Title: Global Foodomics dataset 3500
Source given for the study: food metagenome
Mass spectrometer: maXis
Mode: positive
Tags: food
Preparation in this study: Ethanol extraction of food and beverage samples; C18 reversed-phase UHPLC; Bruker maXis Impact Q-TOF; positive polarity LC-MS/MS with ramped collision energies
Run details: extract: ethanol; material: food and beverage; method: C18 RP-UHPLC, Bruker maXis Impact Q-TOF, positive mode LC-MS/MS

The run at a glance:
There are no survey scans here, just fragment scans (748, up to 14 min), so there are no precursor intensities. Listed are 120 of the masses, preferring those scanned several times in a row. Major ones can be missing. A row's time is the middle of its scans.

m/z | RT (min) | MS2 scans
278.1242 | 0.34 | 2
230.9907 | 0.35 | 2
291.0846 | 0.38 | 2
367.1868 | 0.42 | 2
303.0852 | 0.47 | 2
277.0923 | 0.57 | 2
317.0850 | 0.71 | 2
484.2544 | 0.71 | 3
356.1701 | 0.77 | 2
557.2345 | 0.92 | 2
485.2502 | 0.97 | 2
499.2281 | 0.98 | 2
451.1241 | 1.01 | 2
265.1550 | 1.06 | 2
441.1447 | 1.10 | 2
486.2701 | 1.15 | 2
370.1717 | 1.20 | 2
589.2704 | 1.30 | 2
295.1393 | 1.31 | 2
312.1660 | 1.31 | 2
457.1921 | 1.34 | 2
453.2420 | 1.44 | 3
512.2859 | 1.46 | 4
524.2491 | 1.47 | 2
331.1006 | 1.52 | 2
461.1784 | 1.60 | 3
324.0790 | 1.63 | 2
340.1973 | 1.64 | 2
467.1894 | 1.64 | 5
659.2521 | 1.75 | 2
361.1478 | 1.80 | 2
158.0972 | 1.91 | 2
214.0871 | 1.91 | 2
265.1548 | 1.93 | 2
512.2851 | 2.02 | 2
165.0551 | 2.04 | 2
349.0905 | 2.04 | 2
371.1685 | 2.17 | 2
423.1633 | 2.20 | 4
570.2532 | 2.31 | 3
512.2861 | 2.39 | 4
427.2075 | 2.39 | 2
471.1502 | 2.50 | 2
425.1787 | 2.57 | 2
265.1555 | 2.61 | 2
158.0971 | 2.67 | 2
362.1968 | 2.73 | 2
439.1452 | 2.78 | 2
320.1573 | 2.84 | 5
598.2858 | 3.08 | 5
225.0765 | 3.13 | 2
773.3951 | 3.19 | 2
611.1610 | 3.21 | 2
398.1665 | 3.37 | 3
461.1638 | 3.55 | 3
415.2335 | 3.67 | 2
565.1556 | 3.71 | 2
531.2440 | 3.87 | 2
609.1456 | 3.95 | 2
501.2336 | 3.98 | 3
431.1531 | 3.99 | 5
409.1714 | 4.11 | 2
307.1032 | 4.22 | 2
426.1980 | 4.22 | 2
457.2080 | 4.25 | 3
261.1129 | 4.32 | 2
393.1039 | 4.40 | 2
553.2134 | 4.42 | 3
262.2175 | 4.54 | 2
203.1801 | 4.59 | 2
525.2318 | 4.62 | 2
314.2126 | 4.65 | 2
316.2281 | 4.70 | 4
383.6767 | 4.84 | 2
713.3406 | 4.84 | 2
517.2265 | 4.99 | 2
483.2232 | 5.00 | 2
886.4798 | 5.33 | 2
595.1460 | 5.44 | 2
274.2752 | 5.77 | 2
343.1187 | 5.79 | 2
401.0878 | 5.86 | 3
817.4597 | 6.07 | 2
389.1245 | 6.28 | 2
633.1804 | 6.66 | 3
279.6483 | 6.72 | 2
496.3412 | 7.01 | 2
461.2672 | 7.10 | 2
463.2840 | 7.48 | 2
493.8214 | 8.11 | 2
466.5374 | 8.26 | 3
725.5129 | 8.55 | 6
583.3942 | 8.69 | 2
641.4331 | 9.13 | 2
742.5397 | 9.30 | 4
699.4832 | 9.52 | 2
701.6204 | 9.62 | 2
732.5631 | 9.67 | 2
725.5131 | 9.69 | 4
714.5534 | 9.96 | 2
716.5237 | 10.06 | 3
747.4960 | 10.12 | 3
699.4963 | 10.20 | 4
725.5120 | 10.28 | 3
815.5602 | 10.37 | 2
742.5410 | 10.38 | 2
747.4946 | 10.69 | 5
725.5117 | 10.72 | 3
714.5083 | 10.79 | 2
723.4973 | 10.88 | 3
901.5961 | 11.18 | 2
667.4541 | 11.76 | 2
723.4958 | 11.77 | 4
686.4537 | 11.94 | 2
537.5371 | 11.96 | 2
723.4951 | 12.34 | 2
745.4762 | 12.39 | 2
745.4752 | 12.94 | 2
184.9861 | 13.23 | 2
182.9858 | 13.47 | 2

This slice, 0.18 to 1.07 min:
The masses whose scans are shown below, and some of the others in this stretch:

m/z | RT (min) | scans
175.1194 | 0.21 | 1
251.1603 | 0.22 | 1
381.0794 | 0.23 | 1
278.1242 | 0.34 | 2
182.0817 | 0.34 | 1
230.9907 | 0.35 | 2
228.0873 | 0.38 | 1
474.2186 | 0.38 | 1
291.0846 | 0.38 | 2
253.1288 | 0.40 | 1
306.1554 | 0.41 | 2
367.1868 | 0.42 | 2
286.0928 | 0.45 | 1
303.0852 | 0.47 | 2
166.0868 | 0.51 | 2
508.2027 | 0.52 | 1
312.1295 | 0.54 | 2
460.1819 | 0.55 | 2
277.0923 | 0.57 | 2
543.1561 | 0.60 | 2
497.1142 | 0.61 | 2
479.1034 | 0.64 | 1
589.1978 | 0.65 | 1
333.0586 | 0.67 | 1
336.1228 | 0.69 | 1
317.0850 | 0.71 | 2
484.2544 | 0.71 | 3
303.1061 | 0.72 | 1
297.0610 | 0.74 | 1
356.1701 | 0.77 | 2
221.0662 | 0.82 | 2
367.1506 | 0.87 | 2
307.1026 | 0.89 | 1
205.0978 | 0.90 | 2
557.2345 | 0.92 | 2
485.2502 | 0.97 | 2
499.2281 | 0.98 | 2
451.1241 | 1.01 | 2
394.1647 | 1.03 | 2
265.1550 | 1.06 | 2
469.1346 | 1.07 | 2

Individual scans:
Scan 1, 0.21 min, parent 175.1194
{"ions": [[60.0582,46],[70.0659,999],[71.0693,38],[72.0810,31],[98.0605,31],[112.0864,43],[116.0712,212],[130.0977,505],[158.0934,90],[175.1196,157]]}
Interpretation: [M+H]+, C6H14N4O2, N=C(N)NCCCC(N)C(=O)O, Arginine [level 2]. (Organic acids and derivatives > Carboxylic acids and derivatives).
Peak formulas, by exact mass: 70.0659 = C4H8N+; 72.0810 = C4H10N+; 98.0605 = C5H8NO+; 112.0864 = C5H10N3+; 116.0712 = C5H10NO2+ (piece *CCCC(N)C(=O)O); 130.0977 = C5H12N3O+; 158.0934 = C6H12N3O2+; 175.1196 = C6H15N4O2+ (precursor)

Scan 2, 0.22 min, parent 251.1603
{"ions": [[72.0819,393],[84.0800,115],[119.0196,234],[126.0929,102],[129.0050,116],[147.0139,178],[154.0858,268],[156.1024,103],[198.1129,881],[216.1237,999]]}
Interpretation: Likely formula C10H22N2O5 ([M+H]+, ion C10H23N2O5+).
Possible structures for C10H22N2O5 [M+H]+ (probability): NCCCCNCC(=O)C(O)C(O)C(O)CO (in silico) (0.07); NCCCCNCC1(O)OCC(O)C(O)C1O (in silico) (0.04); NCCCCNCC1(O)OC(CO)C(O)C1O (in silico) (0.03); NCCCCNC(C=O)C(O)C(O)C(O)CO (in silico) (0.03); other (0.83)
Peak formulas, by exact mass: 72.0819 = C4H10N+; 154.0858 = C8H12NO2+; 156.1024 = C8H14NO2+; 198.1129 = C10H16NO3+; 216.1237 = C10H18NO4+

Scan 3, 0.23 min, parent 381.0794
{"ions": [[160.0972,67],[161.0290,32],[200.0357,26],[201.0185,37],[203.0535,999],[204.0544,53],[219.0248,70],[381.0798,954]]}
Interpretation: Ion formula C15H18NaO10+; adduct and structure open. This scan alone may not settle the call.
Peak formulas, by exact mass: 203.0535 = C6H12NaO6+; 381.0798 = C15H18NaO10+ (precursor)

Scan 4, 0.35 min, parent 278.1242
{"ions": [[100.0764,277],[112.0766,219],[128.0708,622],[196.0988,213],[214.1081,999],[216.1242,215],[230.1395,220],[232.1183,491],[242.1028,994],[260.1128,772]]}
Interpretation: Likely formula C11H19NO7 ([M+H]+, ion C11H20NO7+). Likely class: Carboxylic acids and derivatives.
Possible structures for C11H19NO7 [M+H]+ (probability): O=C(CN1CCCC1C(=O)O)C(O)C(O)C(O)CO (0.25); O=C(O)C1CCCN1CC1(O)OCC(O)C(O)C1O (0.12); N-(1-Deoxy-1-fructosyl)proline, O=C(O)C1CCCN1CC1(O)OC(CO)C(O)C1O (0.07); O=C(O)C1CCCN1C1C(O)OC(CO)C(O)C1O (0.05); other (0.51)
Peak formulas, by exact mass: 100.0764 = C5H10NO+; 112.0766 = C6H10NO+; 128.0708 = C6H10NO2+; 214.1081 = C10H16NO4+; 216.1242 = C10H18NO4+; 232.1183 = C10H18NO5+; 242.1028 = C11H16NO5+; 260.1128 = C11H18NO6+

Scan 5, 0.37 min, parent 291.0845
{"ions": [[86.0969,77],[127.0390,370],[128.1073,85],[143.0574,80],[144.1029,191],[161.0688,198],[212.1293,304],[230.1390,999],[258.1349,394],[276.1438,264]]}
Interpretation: Best ion formula, uncertain: C10H20KO7+. Another ion of the same compound would help confirm this. Much of the strong signal is not assigned to this ion.

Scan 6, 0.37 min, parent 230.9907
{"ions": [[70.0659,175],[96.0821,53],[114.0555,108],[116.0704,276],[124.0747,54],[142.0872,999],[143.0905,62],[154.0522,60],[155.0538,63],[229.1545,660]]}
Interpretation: Not annotated.

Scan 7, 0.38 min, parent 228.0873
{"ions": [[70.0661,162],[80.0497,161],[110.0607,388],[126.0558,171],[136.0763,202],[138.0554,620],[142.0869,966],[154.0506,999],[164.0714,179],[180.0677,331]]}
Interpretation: Ion formula C10H14NO5+; adduct and structure open.
Peak formulas, by exact mass: 70.0661 = C4H8N+; 80.0497 = C5H6N+; 110.0607 = C6H8NO+; 126.0558 = C6H8NO2+; 136.0763 = C8H10NO+; 138.0554 = C7H8NO2+; 142.0869 = C7H12NO2+; 154.0506 = C7H8NO3+; 164.0714 = C9H10NO2+

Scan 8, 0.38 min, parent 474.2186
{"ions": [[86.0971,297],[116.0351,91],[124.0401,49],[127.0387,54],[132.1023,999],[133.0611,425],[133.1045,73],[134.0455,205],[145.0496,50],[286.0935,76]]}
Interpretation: Low-mass fragments fit 116.0351 C4H6NO3+, 86.0971 C5H12N+.

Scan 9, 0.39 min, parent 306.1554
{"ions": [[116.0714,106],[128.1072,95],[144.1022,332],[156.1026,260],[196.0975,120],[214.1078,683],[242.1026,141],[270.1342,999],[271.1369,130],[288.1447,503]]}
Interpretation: Likely formula C13H23NO7 ([M+H]+, ion C13H24NO7+). Likely class: Carboxylic acids and derivatives.
Possible structures for C13H23NO7 [M+H]+ (probability): CCOC(=O)C1CCCN1CC(=O)C(O)C(O)C(O)CO (in silico) (0.15); CCOC(=O)C1CCCN1CC1(O)OC(CO)C(O)C1O (in silico) (0.03); CCOC(=O)C1CCCN1CC1(O)OCC(O)C(O)C1O (in silico) (0.03); other (0.79)
Peak formulas, by exact mass: 116.0714 = C5H10NO2+; 128.1072 = C7H14NO+; 144.1022 = C7H14NO2+; 156.1026 = C8H14NO2+; 196.0975 = C10H14NO3+; 214.1078 = C10H16NO4+; 242.1026 = C11H16NO5+; 270.1342 = C13H20NO5+; 288.1447 = C13H22NO6+

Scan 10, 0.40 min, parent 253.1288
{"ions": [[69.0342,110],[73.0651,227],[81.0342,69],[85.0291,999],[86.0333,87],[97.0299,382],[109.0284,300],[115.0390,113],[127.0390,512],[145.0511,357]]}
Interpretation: Likely formula C10H20O7 ([M+H]+, ion C10H21O7+).
Peak formulas, by exact mass: 69.0342 = C4H5O+; 73.0651 = C4H9O+; 81.0342 = C5H5O+; 85.0291 = C4H5O2+; 109.0284 = C6H5O2+; 115.0390 = C5H7O3+; 127.0390 = C6H7O3+

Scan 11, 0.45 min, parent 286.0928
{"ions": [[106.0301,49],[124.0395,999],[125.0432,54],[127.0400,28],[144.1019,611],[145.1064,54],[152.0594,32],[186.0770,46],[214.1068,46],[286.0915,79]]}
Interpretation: Likely formula C12H15NO7 ([M+H]+, ion C12H16NO7+).
Peak formulas, by exact mass: 106.0301 = C6H4NO+; 124.0395 = C6H6NO2+; 186.0770 = C8H12NO4+; 286.0915 = C12H16NO7+ (precursor)

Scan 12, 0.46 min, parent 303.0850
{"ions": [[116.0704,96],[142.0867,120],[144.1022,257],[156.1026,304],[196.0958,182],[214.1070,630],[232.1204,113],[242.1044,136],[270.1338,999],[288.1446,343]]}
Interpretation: Best ion formula, uncertain: C14H16NaO6+. Another ion of the same compound would help confirm this. Much of the strong signal is not assigned to this ion.

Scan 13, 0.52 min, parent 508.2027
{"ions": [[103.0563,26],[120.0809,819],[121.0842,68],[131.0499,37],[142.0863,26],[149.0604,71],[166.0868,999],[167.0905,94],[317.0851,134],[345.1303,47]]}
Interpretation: Best ion formula, uncertain: C21H34NO13+. Another ion of the same compound would help confirm this.
Peak formulas, by exact mass: 120.0809 = C8H10N+; 149.0604 = C9H9O2+; 166.0868 = C9H12NO2+

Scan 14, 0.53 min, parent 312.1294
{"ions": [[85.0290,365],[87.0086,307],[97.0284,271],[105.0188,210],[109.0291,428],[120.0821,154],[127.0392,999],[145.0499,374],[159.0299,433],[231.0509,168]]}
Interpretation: Likely formula C11H18O9 ([M+NH4]+, ion C11H22NO9+).
Possible structures for C11H18O9 [M+NH4]+ (probability): CCOC1OC(COC(=O)CC(=O)O)C(O)C(O)C1O (in silico) (0.19); other (0.81)
Peak formulas, by exact mass: 85.0290 = C4H5O2+; 87.0086 = C3H3O3+; 97.0284 = C5H5O2+; 105.0188 = C3H5O4+; 109.0291 = C6H5O2+; 127.0392 = C6H7O3+; 145.0499 = C6H9O4+; 159.0299 = C6H7O5+; 231.0509 = C9H11O7+

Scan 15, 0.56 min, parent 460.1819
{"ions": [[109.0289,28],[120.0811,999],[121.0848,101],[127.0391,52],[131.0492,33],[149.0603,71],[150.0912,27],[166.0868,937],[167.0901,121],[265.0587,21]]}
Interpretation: Ion formula C20H30NO11+; adduct and structure open. Likely class: Carboxylic acids and derivatives.
Peak formulas, by exact mass: 120.0811 = C8H10N+; 127.0391 = C6H7O3+; 149.0603 = C9H9O2+; 166.0868 = C9H12NO2+

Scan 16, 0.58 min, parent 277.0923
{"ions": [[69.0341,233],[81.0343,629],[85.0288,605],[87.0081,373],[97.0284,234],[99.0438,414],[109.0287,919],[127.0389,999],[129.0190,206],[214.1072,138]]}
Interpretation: Elutes with scan 14, and the two masses fit one molecule, C11H18O9, as [M+NH4]+ there and [M+H-H2O]+ here. So this ion is probably C11H17O8+.
Peak formulas, by exact mass: 69.0341 = C4H5O+; 81.0343 = C5H5O+; 85.0288 = C4H5O2+; 87.0081 = C3H3O3+; 97.0284 = C5H5O2+; 99.0438 = C5H7O2+; 109.0287 = C6H5O2+; 127.0389 = C6H7O3+; 129.0190 = C5H5O4+

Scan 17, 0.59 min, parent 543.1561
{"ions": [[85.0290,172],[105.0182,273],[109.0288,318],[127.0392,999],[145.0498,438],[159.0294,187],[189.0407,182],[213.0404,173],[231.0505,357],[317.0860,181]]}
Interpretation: Best ion formula, uncertain: C20H31O17+.
Peak formulas, by exact mass: 85.0290 = C4H5O2+; 105.0182 = C3H5O4+; 109.0288 = C6H5O2+; 127.0392 = C6H7O3+; 145.0498 = C6H9O4+; 159.0294 = C6H7O5+; 189.0407 = C7H9O6+; 213.0404 = C9H9O6+; 231.0505 = C9H11O7+

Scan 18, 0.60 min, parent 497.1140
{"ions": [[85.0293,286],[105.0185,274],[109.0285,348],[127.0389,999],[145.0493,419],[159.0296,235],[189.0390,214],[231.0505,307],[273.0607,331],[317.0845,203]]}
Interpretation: Best ion formula, uncertain: C18H25O16+.
Peak formulas, by exact mass: 85.0293 = C4H5O2+; 105.0185 = C3H5O4+; 109.0285 = C6H5O2+; 127.0389 = C6H7O3+; 145.0493 = C6H9O4+; 159.0296 = C6H7O5+; 231.0505 = C9H11O7+; 273.0607 = C11H13O8+

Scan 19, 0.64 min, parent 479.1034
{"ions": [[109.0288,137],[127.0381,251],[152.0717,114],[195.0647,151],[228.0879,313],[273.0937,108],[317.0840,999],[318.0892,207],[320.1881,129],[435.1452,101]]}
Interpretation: Best ion formula, uncertain: C18H23O15+. Another ion of the same compound would help confirm this.

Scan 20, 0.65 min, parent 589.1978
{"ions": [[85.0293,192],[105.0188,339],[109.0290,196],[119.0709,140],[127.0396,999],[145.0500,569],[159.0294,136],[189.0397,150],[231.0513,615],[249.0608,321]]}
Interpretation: Likely formula C22H36O18 ([M+H]+, ion C22H37O18+). Likely class: Organooxygen compounds.
Peak formulas, by exact mass: 85.0293 = C4H5O2+; 105.0188 = C3H5O4+; 109.0290 = C6H5O2+; 119.0709 = C5H11O3+; 127.0396 = C6H7O3+; 145.0500 = C6H9O4+; 159.0294 = C6H7O5+; 189.0397 = C7H9O6+; 231.0513 = C9H11O7+; 249.0608 = C9H13O8+

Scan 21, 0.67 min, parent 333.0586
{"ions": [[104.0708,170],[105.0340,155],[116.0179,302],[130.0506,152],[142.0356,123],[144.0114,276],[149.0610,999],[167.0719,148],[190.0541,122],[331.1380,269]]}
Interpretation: Low-mass fragments fit 130.0506 C5H8NO3+, 104.0708 C4H10NO2+.

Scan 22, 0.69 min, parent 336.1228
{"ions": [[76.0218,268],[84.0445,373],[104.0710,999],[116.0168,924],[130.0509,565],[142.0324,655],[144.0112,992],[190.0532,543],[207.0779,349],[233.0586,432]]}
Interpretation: [M+H]+ of C12H21N3O6S; probably Glutathione ethyl ester, CCOC(=O)CNC(=O)C(CS)NC(=O)CCC(N)C(=O)O or a near isomer. Likely class: Carboxylic acids and derivatives.
Peak formulas, by exact mass: 76.0218 = C2H6NS+; 84.0445 = C4H6NO+; 104.0710 = C4H10NO2+; 116.0168 = C4H6NOS+; 130.0509 = C5H8NO3+; 142.0324 = C6H8NOS+; 144.0112 = C5H6NO2S+; 190.0532 = C7H12NO3S+; 207.0779 = C10H11N2O3+; 233.0586 = C8H13N2O4S+

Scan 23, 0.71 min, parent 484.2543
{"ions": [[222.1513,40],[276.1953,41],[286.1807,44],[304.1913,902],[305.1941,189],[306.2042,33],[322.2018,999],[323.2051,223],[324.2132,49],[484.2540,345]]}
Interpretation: Likely formula C24H37NO9 ([M+H]+, ion C24H38NO9+).
Peak formulas, by exact mass: 286.1807 = C18H24NO2+; 304.1913 = C18H26NO3+; 322.2018 = C18H28NO4+; 484.2540 = C24H38NO9+ (precursor)

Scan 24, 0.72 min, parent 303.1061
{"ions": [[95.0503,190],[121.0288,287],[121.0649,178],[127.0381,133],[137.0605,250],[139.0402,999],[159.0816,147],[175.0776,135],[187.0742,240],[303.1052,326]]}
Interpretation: Likely formula C11H20O8 ([M+Na]+, ion C11H20NaO8+). This scan alone may not settle the call.
Peak formulas, by exact mass: 95.0503 = C6H7O+; 121.0288 = C7H5O2+; 121.0649 = C8H9O+; 137.0605 = C8H9O2+; 139.0402 = C7H7O3+; 159.0816 = C11H11O+; 303.1052 = C11H20NaO8+ (precursor)

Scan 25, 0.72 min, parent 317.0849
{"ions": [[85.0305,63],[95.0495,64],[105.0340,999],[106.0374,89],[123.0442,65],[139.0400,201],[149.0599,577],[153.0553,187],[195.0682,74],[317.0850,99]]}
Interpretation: Low-mass fragments fit 153.0553 C8H9O3+, 139.0400 C7H7O3+.

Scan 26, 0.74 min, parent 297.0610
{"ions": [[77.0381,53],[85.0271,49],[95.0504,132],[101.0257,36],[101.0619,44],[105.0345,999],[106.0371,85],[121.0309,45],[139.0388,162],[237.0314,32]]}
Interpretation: Low-mass fragments fit 95.0504 C6H7O+, 77.0381 C6H5+.

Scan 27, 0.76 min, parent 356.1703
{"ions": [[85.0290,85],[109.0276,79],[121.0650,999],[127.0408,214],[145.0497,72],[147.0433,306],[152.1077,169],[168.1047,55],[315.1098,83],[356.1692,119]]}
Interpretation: Low-mass fragments fit 152.1077 C9H14NO+, 85.0290 C4H5O2+.

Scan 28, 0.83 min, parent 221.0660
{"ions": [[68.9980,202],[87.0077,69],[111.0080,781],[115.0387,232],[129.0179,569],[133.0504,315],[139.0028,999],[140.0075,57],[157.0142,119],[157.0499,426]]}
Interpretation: Likely formula C8H12O7 ([M+H]+, ion C8H13O7+). Likely class: Carboxylic acids and derivatives.
Possible structures for C8H12O7 [M+H]+ (probability): 2-(2-ethoxy-2-oxoethyl)-2-hydroxybutanedioic acid, CCOC(=O)CC(O)(CC(=O)O)C(=O)O (0.40); Citronensauredimethylester, COC(=O)CC(O)(CC(=O)OC)C(=O)O (0.04); 3-ethoxycarbonyl-3-hydroxypentanedioic acid, CCOC(=O)C(O)(CC(=O)O)CC(=O)O (0.03); other (0.53)
Peak formulas, by exact mass: 68.9980 = C3HO2+; 87.0077 = C3H3O3+; 111.0080 = C5H3O3+; 115.0387 = C5H7O3+; 129.0179 = C5H5O4+; 133.0504 = C5H9O4+; 157.0142 = C6H5O5+; 157.0499 = C7H9O4+

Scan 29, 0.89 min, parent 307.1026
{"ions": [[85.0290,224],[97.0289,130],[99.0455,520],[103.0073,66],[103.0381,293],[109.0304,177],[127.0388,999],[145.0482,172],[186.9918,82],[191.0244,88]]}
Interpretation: Best ion formula, uncertain: C12H19O9+. Another ion of the same compound would help confirm this.
Peak formulas, by exact mass: 85.0290 = C4H5O2+; 97.0289 = C5H5O2+; 127.0388 = C6H7O3+

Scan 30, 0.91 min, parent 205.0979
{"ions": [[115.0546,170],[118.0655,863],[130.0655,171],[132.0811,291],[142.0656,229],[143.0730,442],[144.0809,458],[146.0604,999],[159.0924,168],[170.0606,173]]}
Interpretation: [M+H]+, C11H12N2O2, NC(Cc1c[nH]c2ccccc12)C(=O)O, Tryptophan [level 2]. Class: Organoheterocyclic compounds > Indoles and derivatives.
Peak formulas, by exact mass: 115.0546 = C9H7+; 118.0655 = C8H8N+ (piece *c1c[nH]c2ccccc12); 130.0655 = C9H8N+ indolylmethyl (quinolinium); 132.0811 = C9H10N+ (piece *Cc1c[nH]c2ccccc12); 142.0656 = C10H8N+; 143.0730 = C10H9N+•; 144.0809 = C10H10N+; 146.0604 = C9H8NO+; 159.0924 = C10H11N2+ tryptophan immonium; 170.0606 = C11H8NO+

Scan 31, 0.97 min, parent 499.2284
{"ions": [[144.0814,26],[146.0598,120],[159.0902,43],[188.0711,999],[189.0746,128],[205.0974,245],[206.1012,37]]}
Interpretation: Candidate ion formulas, none certain: C21H36N2NaO10+, score 0.16; C27H35N2O5S+, score 0.09.

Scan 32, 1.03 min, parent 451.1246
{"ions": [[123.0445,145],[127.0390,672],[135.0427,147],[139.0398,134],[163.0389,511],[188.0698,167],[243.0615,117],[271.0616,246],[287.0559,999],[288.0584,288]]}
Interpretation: Likely formula C21H22O11 ([M+H]+, ion C21H23O11+). Likely class: Flavonoids.
Possible structures for C21H22O11 [M+H]+ (probability): Astilbin, CC1OC(OC2C(=O)c3c(O)cc(O)cc3OC2c2ccc(O)c(O)c2)C(O)C(O)C1O (0.10); OCC1OC(OC2=Cc3c(O)cc(O)cc3OC2c2ccc(O)c(O)c2)C(O)C(O)C1O (0.04); other (0.86)
Peak formulas, by exact mass: 123.0445 = C7H7O2+; 127.0390 = C6H7O3+; 139.0398 = C7H7O3+; 163.0389 = C9H7O3+; 271.0616 = C15H11O5+; 287.0559 = C15H11O6+

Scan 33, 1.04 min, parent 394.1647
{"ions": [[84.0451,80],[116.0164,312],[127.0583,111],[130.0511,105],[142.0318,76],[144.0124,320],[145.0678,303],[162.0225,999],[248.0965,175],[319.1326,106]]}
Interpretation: Likely formula C15H27N3O7S ([M+H]+, ion C15H28N3O7S+). Likely class: Carboxylic acids and derivatives.
Possible structures for C15H27N3O7S [M+H]+ (probability): NC(CCC(=O)NC(CSCCCCCO)C(=O)NCC(=O)O)C(=O)O (0.09); CC(C)(CCO)SCC(NC(=O)CCC(N)C(=O)O)C(=O)NCC(=O)O (0.09); CCCC(O)CSCC(NC(=O)CCC(N)C(=O)O)C(=O)NCC(=O)O (0.05); other (0.77)
Peak formulas, by exact mass: 84.0451 = C4H6NO+; 116.0164 = C4H6NOS+; 127.0583 = C7H11S+; 130.0511 = C5H8NO3+; 142.0318 = C6H8NOS+; 144.0124 = C5H6NO2S+; 162.0225 = C5H8NO3S+; 248.0965 = C10H18NO4S+; 319.1326 = C13H23N2O5S+

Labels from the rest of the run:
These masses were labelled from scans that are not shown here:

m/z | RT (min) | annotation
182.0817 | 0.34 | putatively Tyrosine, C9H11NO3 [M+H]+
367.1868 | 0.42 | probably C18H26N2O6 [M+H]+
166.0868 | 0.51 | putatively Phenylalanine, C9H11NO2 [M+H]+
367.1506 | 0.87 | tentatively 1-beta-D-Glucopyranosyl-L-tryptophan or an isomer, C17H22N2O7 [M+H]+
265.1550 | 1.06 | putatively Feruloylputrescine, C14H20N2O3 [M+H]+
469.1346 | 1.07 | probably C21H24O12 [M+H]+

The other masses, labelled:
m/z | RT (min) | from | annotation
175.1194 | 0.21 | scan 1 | putatively Arginine, C6H14N4O2 [M+H]+
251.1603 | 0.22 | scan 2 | probably C10H22N2O5 [M+H]+
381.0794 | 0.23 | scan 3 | probably C15H18NaO10+
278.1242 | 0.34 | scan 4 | probably C11H19NO7 [M+H]+
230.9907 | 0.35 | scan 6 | unknown
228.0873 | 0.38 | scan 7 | C10H14NO5+
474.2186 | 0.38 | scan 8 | unknown
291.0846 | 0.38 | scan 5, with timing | probably [M+K]+ of the molecule that gives 253.1288 (C10H20O7)
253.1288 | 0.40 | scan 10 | probably C10H20O7 [M+H]+
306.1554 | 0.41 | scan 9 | probably C13H23NO7 [M+H]+
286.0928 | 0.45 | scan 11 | probably C12H15NO7 [M+H]+
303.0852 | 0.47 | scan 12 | tentatively C14H16NaO6+ (the spectrum may be mixed)
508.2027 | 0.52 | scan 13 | tentatively C21H34NO13+
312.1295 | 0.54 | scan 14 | probably C11H18O9 [M+NH4]+
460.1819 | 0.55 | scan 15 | C20H30NO11+
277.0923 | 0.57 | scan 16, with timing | probably [M+H-H2O]+ of the molecule that gives 312.1295 (C11H18O9)
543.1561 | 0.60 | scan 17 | tentatively C20H31O17+
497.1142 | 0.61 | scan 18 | tentatively C18H25O16+
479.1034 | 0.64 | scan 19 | tentatively C18H23O15+
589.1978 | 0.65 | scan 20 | probably C22H36O18 [M+H]+
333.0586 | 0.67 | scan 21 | unknown
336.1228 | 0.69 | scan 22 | likely Glutathione ethyl ester or an isomer, C12H21N3O6S [M+H]+
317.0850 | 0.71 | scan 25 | unknown
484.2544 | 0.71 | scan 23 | probably C24H37NO9 [M+H]+
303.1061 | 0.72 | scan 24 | probably C11H20O8 [M+Na]+
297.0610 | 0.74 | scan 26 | unknown
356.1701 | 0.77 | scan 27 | unknown
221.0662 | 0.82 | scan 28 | probably C8H12O7 [M+H]+
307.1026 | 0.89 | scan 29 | tentatively C12H19O9+
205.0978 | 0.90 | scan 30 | putatively Tryptophan, C11H12N2O2 [M+H]+
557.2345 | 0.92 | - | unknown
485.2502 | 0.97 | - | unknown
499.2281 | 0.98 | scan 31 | unknown
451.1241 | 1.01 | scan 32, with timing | probably [M+H-H2O]+ of the molecule that gives 469.1346 (C21H24O12)
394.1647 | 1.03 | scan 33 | probably C15H27N3O7S [M+H]+

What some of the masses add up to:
- At 0.40 min, 2 masses probably come from one molecule, C10H20O7: 253.1288 [M+H]+ and 291.0846 [M+K]+.
- At 0.54 min, 2 masses probably come from one molecule, C11H18O9: 312.1295 [M+NH4]+ and 277.0923 [M+H-H2O]+.
- At 1.07 min, 2 masses probably come from one molecule, C21H24O12: 469.1346 [M+H]+ and 451.1241 [M+H-H2O]+.